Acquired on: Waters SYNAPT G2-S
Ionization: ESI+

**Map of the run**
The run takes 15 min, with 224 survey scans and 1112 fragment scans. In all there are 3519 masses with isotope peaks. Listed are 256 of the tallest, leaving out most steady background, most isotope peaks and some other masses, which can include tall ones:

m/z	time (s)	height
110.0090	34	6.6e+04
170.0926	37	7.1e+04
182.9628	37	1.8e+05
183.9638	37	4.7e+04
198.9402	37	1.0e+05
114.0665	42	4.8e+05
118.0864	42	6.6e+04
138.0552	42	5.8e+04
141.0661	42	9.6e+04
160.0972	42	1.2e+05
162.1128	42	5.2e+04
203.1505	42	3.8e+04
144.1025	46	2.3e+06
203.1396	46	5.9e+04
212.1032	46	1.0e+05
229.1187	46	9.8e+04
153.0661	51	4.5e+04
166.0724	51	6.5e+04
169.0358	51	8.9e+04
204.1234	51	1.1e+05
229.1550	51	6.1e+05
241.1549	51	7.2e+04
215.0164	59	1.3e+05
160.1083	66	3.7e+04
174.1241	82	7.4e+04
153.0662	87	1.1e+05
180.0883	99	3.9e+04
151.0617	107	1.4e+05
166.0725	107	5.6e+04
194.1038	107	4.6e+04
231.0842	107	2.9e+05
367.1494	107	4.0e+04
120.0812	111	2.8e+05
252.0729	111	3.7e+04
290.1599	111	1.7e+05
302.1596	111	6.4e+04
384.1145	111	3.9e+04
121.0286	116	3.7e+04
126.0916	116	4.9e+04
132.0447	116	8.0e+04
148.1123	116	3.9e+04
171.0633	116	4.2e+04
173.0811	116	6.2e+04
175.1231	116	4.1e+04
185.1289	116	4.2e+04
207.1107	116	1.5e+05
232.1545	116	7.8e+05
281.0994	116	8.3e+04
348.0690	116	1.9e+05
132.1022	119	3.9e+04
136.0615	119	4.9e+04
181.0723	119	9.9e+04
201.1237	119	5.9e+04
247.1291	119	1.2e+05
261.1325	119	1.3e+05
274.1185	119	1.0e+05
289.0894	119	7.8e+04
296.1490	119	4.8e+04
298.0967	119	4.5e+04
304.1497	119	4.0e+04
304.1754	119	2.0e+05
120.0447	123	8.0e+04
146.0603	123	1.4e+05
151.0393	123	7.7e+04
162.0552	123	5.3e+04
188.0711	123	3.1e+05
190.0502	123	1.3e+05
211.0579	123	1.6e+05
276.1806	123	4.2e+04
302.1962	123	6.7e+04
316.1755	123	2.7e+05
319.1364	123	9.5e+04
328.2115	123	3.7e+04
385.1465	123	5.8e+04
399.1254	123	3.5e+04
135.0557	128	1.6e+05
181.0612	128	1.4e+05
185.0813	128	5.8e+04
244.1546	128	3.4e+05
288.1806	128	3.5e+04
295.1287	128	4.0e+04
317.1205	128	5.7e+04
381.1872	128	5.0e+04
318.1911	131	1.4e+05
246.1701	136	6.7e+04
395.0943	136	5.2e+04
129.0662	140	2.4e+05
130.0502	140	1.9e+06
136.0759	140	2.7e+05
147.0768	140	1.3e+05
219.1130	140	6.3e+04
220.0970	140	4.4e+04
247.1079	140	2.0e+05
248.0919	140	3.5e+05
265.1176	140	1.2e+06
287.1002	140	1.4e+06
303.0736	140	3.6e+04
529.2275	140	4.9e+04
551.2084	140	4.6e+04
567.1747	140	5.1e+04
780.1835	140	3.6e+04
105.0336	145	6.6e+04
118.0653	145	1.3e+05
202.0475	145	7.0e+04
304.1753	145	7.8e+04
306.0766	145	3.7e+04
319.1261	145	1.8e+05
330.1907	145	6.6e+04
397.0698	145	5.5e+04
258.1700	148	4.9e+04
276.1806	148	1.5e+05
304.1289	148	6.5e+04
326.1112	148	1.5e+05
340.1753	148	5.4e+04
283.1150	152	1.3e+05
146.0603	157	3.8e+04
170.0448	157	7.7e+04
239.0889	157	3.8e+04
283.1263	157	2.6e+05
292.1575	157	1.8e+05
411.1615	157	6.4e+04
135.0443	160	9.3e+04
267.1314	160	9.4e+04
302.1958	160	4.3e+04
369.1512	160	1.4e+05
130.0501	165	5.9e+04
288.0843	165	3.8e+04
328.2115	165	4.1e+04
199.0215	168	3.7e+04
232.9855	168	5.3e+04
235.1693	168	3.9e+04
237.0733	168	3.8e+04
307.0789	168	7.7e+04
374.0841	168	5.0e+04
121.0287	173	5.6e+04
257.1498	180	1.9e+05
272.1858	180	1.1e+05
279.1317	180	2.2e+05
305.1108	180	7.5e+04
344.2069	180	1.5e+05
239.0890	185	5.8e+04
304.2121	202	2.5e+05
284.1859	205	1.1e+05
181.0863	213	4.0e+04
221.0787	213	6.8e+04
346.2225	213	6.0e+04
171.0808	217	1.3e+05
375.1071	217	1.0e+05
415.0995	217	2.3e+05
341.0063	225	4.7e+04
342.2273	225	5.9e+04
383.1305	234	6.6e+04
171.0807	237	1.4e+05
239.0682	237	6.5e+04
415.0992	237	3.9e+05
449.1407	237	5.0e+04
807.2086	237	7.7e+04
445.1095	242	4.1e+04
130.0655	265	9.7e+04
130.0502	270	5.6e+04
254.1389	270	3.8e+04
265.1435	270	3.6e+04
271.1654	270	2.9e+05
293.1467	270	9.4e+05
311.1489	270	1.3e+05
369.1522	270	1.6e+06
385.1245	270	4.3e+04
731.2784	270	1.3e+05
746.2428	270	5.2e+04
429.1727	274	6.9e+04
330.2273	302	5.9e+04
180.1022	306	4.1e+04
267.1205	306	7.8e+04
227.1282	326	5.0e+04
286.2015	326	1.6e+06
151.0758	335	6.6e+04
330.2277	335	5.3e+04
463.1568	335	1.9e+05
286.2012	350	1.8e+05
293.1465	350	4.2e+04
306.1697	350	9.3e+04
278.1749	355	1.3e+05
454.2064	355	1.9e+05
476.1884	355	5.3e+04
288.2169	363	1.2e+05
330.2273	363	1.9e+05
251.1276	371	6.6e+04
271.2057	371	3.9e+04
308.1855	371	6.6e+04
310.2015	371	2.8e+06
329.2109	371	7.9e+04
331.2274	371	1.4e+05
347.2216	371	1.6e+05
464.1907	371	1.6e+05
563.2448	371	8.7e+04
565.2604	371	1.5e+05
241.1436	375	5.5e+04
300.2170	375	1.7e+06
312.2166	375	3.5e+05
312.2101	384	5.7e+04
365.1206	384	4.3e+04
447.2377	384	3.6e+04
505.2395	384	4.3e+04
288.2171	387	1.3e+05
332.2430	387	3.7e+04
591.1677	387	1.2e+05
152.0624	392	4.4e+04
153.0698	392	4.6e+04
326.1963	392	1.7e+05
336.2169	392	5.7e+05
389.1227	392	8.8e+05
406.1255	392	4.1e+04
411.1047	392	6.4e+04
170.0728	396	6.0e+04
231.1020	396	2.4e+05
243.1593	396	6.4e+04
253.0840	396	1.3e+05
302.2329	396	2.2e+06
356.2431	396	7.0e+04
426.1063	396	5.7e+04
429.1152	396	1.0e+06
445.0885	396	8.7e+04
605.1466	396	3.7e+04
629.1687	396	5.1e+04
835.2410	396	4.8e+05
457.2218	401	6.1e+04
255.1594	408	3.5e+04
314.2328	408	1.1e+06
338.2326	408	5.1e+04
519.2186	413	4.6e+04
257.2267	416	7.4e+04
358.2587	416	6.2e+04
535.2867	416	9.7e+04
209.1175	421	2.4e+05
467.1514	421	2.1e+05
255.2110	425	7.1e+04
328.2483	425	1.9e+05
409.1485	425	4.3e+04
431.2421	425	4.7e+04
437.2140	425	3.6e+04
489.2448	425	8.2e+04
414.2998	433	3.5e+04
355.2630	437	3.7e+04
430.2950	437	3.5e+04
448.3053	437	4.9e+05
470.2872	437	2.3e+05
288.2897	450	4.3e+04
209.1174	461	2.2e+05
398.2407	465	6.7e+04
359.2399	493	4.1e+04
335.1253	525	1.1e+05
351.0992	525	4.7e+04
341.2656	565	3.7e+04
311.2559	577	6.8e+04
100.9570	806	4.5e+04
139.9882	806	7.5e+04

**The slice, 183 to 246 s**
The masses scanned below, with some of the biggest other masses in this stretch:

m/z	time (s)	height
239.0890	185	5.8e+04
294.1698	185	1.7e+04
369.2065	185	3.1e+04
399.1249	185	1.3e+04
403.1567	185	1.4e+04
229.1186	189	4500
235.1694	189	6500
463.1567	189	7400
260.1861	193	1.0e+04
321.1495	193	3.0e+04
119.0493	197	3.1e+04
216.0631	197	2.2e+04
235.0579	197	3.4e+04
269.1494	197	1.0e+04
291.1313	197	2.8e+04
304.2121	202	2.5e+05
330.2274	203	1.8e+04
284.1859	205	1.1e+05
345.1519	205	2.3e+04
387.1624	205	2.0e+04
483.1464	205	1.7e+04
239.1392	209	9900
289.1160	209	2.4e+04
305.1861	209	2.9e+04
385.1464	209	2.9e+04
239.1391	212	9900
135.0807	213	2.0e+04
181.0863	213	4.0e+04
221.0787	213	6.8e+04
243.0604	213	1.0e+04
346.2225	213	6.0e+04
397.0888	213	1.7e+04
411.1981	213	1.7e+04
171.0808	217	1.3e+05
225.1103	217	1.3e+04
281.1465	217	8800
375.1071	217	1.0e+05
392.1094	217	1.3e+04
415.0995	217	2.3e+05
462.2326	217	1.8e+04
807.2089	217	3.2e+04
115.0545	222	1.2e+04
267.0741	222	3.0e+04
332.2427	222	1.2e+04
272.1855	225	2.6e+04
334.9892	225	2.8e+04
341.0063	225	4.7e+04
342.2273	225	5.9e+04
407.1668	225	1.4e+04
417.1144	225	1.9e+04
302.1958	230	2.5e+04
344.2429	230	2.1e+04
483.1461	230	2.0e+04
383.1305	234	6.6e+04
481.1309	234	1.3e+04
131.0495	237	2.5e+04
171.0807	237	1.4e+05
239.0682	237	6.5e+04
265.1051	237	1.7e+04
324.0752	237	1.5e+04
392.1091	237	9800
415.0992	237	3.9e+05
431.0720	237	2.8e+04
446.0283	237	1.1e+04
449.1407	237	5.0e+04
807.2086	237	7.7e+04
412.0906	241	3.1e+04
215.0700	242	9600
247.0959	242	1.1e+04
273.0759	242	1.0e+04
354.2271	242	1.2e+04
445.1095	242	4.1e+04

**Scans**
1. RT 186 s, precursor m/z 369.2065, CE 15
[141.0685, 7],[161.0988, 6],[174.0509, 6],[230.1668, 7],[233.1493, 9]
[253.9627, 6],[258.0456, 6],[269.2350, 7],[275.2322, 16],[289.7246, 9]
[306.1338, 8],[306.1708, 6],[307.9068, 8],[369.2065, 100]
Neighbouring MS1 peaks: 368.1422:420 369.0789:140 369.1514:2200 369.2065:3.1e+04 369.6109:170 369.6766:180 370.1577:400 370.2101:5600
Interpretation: No confident formula. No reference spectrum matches.

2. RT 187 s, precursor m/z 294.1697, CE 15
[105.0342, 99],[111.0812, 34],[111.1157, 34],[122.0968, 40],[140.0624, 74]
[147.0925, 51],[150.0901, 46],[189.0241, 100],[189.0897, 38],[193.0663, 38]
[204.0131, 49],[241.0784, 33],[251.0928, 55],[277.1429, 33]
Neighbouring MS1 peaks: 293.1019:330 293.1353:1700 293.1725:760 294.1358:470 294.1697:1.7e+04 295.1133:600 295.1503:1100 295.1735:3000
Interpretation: Tentative composition C16H24NO4+. Much of the strong signal is not assigned to this ion.

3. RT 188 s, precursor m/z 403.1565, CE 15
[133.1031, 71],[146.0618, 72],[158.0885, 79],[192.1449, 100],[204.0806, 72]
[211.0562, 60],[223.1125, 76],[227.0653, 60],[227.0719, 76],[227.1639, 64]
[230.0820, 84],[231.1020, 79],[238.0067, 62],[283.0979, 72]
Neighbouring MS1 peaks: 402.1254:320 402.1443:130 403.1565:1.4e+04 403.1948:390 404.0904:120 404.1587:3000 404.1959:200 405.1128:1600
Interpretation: Ion formula C16H28NaO10+; adduct and structure open. A better scan would help confirm this. Much of the strong signal is not assigned to this ion.

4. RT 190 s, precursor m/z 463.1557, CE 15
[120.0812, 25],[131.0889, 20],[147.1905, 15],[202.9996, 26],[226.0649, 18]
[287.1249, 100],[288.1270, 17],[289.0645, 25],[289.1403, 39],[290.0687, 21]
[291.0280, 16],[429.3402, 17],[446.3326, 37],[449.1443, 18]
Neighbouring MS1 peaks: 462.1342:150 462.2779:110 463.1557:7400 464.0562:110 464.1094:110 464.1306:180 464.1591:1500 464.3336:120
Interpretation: Precursor loses C6H8O6 to 287.1249. Small ions: 120.0812 C8H10N+. Possible markers: 120.0812 (phenylalanine immonium). No confident formula. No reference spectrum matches.

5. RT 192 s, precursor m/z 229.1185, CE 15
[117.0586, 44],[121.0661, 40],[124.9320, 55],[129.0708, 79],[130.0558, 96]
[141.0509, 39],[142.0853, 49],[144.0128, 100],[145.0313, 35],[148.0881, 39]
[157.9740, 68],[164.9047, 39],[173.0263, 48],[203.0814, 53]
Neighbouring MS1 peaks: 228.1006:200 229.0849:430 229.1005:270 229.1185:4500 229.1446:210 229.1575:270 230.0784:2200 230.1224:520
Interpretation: Small ions: 121.0661 C8H9O+. No confident formula. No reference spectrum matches.

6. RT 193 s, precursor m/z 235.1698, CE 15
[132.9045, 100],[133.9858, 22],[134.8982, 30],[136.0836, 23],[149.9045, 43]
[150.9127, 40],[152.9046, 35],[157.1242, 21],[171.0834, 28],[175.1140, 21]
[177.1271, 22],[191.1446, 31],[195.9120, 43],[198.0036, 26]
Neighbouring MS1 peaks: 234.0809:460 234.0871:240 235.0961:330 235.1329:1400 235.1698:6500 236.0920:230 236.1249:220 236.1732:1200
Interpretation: Tentative composition C15H23O2+. A better scan would help confirm this. Much of the strong signal is not assigned to this ion.

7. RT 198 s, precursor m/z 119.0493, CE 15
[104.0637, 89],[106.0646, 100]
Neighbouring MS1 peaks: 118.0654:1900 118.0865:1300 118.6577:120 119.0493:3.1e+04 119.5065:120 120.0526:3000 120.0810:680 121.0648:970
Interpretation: Tentative composition C8H7O+. Possibly formed in the source. Much of the strong signal is not assigned to this ion.

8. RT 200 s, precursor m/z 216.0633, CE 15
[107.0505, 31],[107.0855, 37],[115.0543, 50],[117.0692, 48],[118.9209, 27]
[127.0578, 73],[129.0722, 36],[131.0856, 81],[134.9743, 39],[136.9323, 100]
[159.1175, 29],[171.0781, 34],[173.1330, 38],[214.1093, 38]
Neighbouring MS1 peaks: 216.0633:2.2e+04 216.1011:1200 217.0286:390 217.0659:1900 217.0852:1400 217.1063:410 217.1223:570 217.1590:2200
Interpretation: Tentative composition C10H11NNaO3+. This ion alone may not settle the call. Much of the strong signal is not assigned to this ion.

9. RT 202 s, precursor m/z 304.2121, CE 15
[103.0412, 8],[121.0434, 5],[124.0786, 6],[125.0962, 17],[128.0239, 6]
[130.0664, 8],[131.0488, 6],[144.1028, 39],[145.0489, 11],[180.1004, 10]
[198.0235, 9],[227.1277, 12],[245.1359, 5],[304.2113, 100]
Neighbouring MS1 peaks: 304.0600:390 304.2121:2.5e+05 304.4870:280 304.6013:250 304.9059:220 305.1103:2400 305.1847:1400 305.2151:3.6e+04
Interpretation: Tentative formulas, best first: C15H30NO5+ 0.61. If C15H30NO5+: assigned ions: 227.1277 C12H19O4+, 145.0489 C6H9O4+, 144.1028 C7H14NO2+, 131.0488 C9H7O+, 130.0664 C9H8N+, 125.0962 C8H13O+. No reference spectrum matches.

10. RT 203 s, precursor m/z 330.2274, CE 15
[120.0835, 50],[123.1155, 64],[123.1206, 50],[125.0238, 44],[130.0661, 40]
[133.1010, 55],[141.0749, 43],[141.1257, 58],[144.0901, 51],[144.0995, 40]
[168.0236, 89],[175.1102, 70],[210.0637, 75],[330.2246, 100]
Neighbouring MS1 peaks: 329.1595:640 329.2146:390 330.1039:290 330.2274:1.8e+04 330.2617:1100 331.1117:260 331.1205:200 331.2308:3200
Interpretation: Tentative composition C17H32NO5+. A better scan would help confirm this. Much of the strong signal is not assigned to this ion.

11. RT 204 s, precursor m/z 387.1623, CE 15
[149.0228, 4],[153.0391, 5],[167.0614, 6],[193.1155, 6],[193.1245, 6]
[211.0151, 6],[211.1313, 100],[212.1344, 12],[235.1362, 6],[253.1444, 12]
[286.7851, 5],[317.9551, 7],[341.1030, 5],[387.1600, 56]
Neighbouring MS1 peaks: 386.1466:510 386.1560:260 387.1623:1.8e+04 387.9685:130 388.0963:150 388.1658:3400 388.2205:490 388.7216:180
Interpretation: Tentative composition C16H28NaO9+. This ion alone may not settle the call.
Assigned peaks: 149.0228: C8H5O3+; 153.0391: C4H9O6+; 211.1313: C10H20NaO3+ (loss of C6H8O6); 253.1444: C14H21O4+; 387.1600: precursor

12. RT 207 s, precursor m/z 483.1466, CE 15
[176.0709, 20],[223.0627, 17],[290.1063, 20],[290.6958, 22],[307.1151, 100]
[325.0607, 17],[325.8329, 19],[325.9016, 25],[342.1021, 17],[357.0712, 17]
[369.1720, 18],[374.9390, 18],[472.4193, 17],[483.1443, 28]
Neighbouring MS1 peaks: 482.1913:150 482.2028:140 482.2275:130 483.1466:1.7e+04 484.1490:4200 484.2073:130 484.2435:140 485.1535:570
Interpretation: Tentative composition C20H28NaO12+. A better scan would help confirm this. Much of the strong signal is not assigned to this ion.

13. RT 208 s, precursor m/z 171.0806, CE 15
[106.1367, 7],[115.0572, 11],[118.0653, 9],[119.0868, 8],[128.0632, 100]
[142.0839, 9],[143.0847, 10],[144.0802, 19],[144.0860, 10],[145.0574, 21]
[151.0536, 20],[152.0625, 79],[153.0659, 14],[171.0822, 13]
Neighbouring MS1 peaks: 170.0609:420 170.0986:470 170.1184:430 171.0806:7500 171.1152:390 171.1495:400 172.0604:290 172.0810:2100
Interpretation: Ion C12H11O+, likely [M+H]+ of C12H10O; structure open.
Assigned peaks: 143.0847: C11H11+ (loss of CO); 171.0822: precursor
Candidates for C12H10O [M+H]+, with the chance of each: 2-phenylphenate tetrahydrate, Oc1ccccc1-c1ccccc1 (0.09); Diphenyl ether, c1ccc(Oc2ccccc2)cc1 (0.05); other (0.86)

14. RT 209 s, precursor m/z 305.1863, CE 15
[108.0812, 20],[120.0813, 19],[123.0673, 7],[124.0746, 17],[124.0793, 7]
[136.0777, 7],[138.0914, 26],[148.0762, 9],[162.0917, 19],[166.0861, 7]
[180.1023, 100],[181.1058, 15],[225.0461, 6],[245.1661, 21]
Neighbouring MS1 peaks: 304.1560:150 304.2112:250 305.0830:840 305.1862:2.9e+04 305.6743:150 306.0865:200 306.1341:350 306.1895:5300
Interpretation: Ion formula C17H25N2O3+; adduct and structure open.
Assigned peaks: 108.0812: C7H10N+ (loss of C10H15NO3); 120.0813: C8H10N+ (loss of C9H15NO3); 124.0746: C7H10NO+ (loss of C10H15NO2); 138.0914: C8H12NO+ (loss of C9H13NO2); 148.0762: C9H10NO+ (loss of C8H15NO2); 162.0917: C10H12NO+ (loss of C7H13NO2); 166.0861: C9H12NO2+ (loss of C8H13NO); 180.1023: C10H14NO2+ (loss of C7H11NO); 245.1661: C15H21N2O+ (loss of C2H4O2)

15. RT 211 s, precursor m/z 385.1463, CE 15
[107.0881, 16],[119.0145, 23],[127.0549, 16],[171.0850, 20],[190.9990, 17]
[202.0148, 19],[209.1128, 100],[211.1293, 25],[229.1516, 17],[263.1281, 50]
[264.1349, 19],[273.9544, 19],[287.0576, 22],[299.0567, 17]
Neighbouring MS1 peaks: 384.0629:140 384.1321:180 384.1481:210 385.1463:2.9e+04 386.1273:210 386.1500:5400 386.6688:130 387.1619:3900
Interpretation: Ion formula C16H26NaO9+; adduct and structure open. A better scan would help confirm this. Much of the strong signal is not assigned to this ion.

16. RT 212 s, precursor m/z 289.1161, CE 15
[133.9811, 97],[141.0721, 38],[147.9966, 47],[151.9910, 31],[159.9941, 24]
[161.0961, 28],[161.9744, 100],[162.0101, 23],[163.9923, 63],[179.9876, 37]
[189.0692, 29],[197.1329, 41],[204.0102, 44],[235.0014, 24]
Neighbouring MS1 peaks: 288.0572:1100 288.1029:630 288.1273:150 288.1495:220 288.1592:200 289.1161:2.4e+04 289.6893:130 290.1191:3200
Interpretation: No confident formula. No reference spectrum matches.

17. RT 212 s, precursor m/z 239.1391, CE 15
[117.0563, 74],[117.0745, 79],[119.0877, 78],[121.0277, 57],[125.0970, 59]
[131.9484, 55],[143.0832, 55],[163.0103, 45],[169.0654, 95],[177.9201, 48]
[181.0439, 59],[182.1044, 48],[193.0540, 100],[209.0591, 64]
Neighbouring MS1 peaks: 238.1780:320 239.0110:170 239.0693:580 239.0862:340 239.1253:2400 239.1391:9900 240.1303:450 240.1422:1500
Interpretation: Ion formula C12H19N2O3+; adduct and structure open. A better scan would help confirm this. Much of the strong signal is not assigned to this ion.

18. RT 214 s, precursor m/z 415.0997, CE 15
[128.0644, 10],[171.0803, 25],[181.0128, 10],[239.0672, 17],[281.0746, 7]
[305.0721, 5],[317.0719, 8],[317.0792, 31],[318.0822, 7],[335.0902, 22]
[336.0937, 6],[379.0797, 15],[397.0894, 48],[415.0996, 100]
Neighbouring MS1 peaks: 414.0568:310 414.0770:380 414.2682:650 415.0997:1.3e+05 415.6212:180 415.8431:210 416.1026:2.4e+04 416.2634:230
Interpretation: Precursor loses H2O to 397.0894, 2 H2O to 379.0797, C6H8O6 to 239.0672. No confident formula. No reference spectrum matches.

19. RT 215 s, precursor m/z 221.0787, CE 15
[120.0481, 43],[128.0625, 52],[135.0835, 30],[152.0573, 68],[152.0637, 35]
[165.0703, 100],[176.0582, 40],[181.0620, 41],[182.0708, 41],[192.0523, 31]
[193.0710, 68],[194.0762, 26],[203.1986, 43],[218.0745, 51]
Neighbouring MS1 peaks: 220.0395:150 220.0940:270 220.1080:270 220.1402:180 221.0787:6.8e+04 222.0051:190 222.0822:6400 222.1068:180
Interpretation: Tentative composition C10H14NaO4+. This ion alone may not settle the call. Much of the strong signal is not assigned to this ion.

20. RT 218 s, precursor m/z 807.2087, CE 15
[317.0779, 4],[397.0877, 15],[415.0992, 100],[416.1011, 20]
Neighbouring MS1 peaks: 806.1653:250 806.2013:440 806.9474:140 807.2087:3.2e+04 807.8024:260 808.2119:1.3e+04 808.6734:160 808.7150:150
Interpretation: Tentative composition C38H40NaO18+. A better scan would help confirm this.
Assigned peaks: 317.0779: C18H14NaO4+

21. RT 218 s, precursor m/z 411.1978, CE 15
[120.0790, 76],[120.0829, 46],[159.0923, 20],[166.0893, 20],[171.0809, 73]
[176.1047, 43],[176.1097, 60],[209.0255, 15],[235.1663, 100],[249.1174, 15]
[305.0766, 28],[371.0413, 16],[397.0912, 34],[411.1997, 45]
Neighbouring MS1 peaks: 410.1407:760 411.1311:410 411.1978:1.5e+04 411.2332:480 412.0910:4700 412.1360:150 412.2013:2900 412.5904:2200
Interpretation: Precursor loses C6H8O6 to 235.1663. No confident formula. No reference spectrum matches.

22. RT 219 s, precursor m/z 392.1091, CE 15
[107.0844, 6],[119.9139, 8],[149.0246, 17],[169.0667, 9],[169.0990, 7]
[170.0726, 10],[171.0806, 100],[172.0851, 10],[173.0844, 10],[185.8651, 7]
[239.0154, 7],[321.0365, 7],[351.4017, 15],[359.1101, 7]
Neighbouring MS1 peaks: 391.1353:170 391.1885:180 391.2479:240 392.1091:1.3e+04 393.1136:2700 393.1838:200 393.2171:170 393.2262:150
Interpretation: Tentative formulas, best first: C18H22N3O3S2+ 0.47. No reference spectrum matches.

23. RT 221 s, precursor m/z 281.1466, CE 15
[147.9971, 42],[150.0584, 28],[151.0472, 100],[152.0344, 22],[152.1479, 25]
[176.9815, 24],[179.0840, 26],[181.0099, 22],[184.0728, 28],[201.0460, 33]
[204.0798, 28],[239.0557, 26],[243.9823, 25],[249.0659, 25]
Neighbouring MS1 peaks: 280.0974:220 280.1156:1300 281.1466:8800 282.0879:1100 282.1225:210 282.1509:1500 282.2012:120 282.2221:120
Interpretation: Tentative composition C12H22N2NaO4+. This ion alone may not settle the call. Much of the strong signal is not assigned to this ion.

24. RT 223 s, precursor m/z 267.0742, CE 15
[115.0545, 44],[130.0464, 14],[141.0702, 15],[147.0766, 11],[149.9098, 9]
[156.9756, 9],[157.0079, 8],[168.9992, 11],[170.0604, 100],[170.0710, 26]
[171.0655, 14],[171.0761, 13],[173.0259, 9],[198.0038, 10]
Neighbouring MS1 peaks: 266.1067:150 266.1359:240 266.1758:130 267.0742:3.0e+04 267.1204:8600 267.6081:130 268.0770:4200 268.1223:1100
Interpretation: Tentative composition C13H12N2NaO3+. A better scan would help confirm this.
Assigned peaks: 115.0545: C9H7+ (loss of C4H5N2NaO3); 141.0702: C11H9+ (loss of C2H3N2NaO3); 170.0604: C11H8NO+ (loss of C2H4NNaO2)
Candidates for C13H12N2O3 [M+Na]+, with the chance of each: 2-[3-(1H-indol-2-yl)prop-2-enoylamino]acetic acid, O=C(O)CNC(=O)C=Cc1cc2ccccc2[nH]1 (0.11); Indolyl-3-acryloylglycine, O=C(O)CNC(=O)C=Cc1c[nH]c2ccccc12 (0.04); other (0.85)

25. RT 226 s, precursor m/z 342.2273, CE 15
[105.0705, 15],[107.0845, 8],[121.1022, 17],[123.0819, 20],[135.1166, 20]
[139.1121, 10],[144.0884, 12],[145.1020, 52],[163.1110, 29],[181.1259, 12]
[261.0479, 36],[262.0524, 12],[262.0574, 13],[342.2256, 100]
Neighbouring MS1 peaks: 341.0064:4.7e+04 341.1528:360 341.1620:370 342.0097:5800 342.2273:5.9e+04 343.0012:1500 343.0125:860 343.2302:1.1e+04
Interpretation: Tentative composition C18H32NO5+. A better scan would help confirm this.
Assigned peaks: 105.0705: C8H9+; 107.0845: C8H11+; 121.1022: C9H13+; 123.0819: C8H11O+; 135.1166: C10H15+; 139.1121: C9H15O+; 145.1020: C11H13+; 163.1110: C11H15O+ (loss of C7H17NO4); 342.2256: precursor

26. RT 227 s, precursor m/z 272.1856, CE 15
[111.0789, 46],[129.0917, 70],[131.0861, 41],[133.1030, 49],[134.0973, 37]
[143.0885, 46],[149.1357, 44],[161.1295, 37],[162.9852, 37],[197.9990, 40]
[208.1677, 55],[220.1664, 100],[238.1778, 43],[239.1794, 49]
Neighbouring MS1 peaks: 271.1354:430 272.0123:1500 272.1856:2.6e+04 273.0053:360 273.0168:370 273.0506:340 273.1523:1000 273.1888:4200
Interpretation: Tentative composition C14H26NO4+. Much of the strong signal is not assigned to this ion.

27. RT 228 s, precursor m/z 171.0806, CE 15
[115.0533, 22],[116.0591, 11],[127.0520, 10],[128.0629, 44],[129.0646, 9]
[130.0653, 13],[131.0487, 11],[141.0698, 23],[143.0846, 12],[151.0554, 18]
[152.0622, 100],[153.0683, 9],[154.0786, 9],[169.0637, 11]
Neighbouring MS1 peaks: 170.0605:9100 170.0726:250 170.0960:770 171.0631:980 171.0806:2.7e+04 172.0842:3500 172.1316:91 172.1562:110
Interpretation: Ion C12H11O+, likely [M+H]+ of C12H10O; structure open.
Assigned peaks: 115.0533: C9H7+ (loss of C3H4O); 131.0487: C9H7O+ (loss of C3H4); 141.0698: C11H9+ (loss of CH2O); 143.0846: C11H11+ (loss of CO)

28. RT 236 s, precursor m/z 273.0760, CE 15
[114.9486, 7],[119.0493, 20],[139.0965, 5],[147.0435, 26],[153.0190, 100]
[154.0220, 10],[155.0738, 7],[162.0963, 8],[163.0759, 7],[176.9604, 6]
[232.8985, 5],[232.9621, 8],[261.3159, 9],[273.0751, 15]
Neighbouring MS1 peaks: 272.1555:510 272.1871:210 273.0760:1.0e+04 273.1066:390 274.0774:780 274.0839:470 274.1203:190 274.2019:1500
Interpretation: Ion formula C15H13O5+; adduct and structure open.
Assigned peaks: 119.0493: C8H7O+ (loss of C7H6O4); 147.0435: C9H7O2+ (loss of C6H6O3); 153.0190: C7H5O4+ (loss of C8H8O); 273.0751: precursor

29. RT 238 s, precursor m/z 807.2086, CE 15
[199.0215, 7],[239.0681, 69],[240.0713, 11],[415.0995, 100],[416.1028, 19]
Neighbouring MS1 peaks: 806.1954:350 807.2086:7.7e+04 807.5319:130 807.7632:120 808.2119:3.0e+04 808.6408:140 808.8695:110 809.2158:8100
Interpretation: Tentative composition C38H40NaO18+.
Assigned peaks: 199.0215: C6H8NaO6+; 239.0681: C13H12NaO3+

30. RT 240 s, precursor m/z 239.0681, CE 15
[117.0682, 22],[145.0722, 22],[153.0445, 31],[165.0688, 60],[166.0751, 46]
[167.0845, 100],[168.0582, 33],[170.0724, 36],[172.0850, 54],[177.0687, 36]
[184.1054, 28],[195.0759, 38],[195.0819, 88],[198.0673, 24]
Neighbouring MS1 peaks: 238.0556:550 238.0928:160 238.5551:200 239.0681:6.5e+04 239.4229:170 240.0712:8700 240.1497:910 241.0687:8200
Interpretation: Comes out with scan 29, which has this ion among its fragments, so it may be a piece formed before the scan. Going by this scan only: Ion formula C13H12NaO3+; adduct and structure open. This ion alone may not settle the call.

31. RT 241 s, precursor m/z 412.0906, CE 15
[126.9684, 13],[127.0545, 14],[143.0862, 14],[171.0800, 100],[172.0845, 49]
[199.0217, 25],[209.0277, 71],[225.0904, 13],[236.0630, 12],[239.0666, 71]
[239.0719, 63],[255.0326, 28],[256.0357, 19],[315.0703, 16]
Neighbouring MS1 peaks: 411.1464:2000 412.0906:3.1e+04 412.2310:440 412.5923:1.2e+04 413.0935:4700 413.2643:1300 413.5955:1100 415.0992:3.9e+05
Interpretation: Small ions: 143.0862 C11H11+, 127.0545 C10H7+. Tentative formulas, best first: C16H19N3O8P+ 0.11. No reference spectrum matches.

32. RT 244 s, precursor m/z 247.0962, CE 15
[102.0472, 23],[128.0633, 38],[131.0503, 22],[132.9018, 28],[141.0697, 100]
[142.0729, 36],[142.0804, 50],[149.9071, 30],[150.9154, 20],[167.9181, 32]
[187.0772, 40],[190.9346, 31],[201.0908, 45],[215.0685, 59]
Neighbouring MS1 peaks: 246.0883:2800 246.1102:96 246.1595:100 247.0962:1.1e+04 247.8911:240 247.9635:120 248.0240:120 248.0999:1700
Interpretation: Ion formula C14H15O4+; adduct and structure open.

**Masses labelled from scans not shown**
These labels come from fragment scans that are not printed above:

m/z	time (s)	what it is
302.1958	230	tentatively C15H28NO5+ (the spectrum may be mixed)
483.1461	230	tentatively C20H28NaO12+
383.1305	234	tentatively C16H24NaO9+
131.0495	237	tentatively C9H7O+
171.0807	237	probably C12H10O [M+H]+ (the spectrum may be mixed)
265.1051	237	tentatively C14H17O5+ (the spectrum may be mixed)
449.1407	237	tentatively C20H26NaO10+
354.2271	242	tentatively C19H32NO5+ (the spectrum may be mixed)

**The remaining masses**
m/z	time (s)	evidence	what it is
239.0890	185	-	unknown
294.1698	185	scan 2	tentatively C16H24NO4+ (the spectrum may be mixed)
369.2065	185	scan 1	unknown
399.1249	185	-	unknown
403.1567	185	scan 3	probably C16H28NaO10+ (the spectrum may be mixed)
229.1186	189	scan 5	unknown
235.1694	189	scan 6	tentatively C15H23O2+ (the spectrum may be mixed)
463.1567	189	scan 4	unknown
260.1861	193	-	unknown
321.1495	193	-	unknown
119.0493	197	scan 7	tentatively C8H7O+ (the spectrum may be mixed)
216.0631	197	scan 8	tentatively C10H11NNaO3+ (the spectrum may be mixed)
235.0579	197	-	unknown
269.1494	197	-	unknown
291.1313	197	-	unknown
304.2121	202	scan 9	unknown
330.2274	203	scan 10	tentatively C17H32NO5+ (the spectrum may be mixed)
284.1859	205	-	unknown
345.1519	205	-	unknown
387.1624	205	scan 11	tentatively C16H28NaO9+
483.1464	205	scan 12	tentatively C20H28NaO12+ (the spectrum may be mixed)
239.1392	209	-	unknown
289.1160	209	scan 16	unknown
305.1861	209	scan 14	C17H25N2O3+
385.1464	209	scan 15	probably C16H26NaO9+ (the spectrum may be mixed)
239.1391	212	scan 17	probably C12H19N2O3+ (the spectrum may be mixed)
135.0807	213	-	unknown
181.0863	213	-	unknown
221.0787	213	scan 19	tentatively C10H14NaO4+ (the spectrum may be mixed)
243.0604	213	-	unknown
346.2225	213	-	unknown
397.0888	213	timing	probably an in-source fragment of the molecule that gives 807.2089 (tentatively C38H40NaO18+)
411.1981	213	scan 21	unknown
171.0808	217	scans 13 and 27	probably C12H10O [M+H]+
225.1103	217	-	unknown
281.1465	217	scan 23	tentatively C12H22N2NaO4+ (the spectrum may be mixed)
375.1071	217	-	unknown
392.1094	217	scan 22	unknown
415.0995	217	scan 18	unknown
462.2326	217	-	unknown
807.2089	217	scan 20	tentatively C38H40NaO18+
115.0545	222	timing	probably an in-source fragment of the molecule that gives 267.0741 (tentatively C13H12N2NaO3+)
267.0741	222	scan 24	tentatively C13H12N2NaO3+
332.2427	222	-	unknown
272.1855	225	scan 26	tentatively C14H26NO4+ (the spectrum may be mixed)
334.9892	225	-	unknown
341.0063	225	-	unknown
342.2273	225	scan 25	tentatively C18H32NO5+
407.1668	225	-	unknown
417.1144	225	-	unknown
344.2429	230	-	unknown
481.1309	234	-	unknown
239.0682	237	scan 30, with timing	C13H12NaO3+, probably an in-source fragment of the molecule that gives 807.2086 (tentatively C38H40NaO18+)
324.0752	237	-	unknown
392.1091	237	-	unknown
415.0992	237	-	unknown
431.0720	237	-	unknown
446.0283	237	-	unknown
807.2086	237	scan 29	tentatively C38H40NaO18+
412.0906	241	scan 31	unknown
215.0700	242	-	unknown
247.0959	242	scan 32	probably C14H15O4+
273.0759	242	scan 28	C15H13O5+
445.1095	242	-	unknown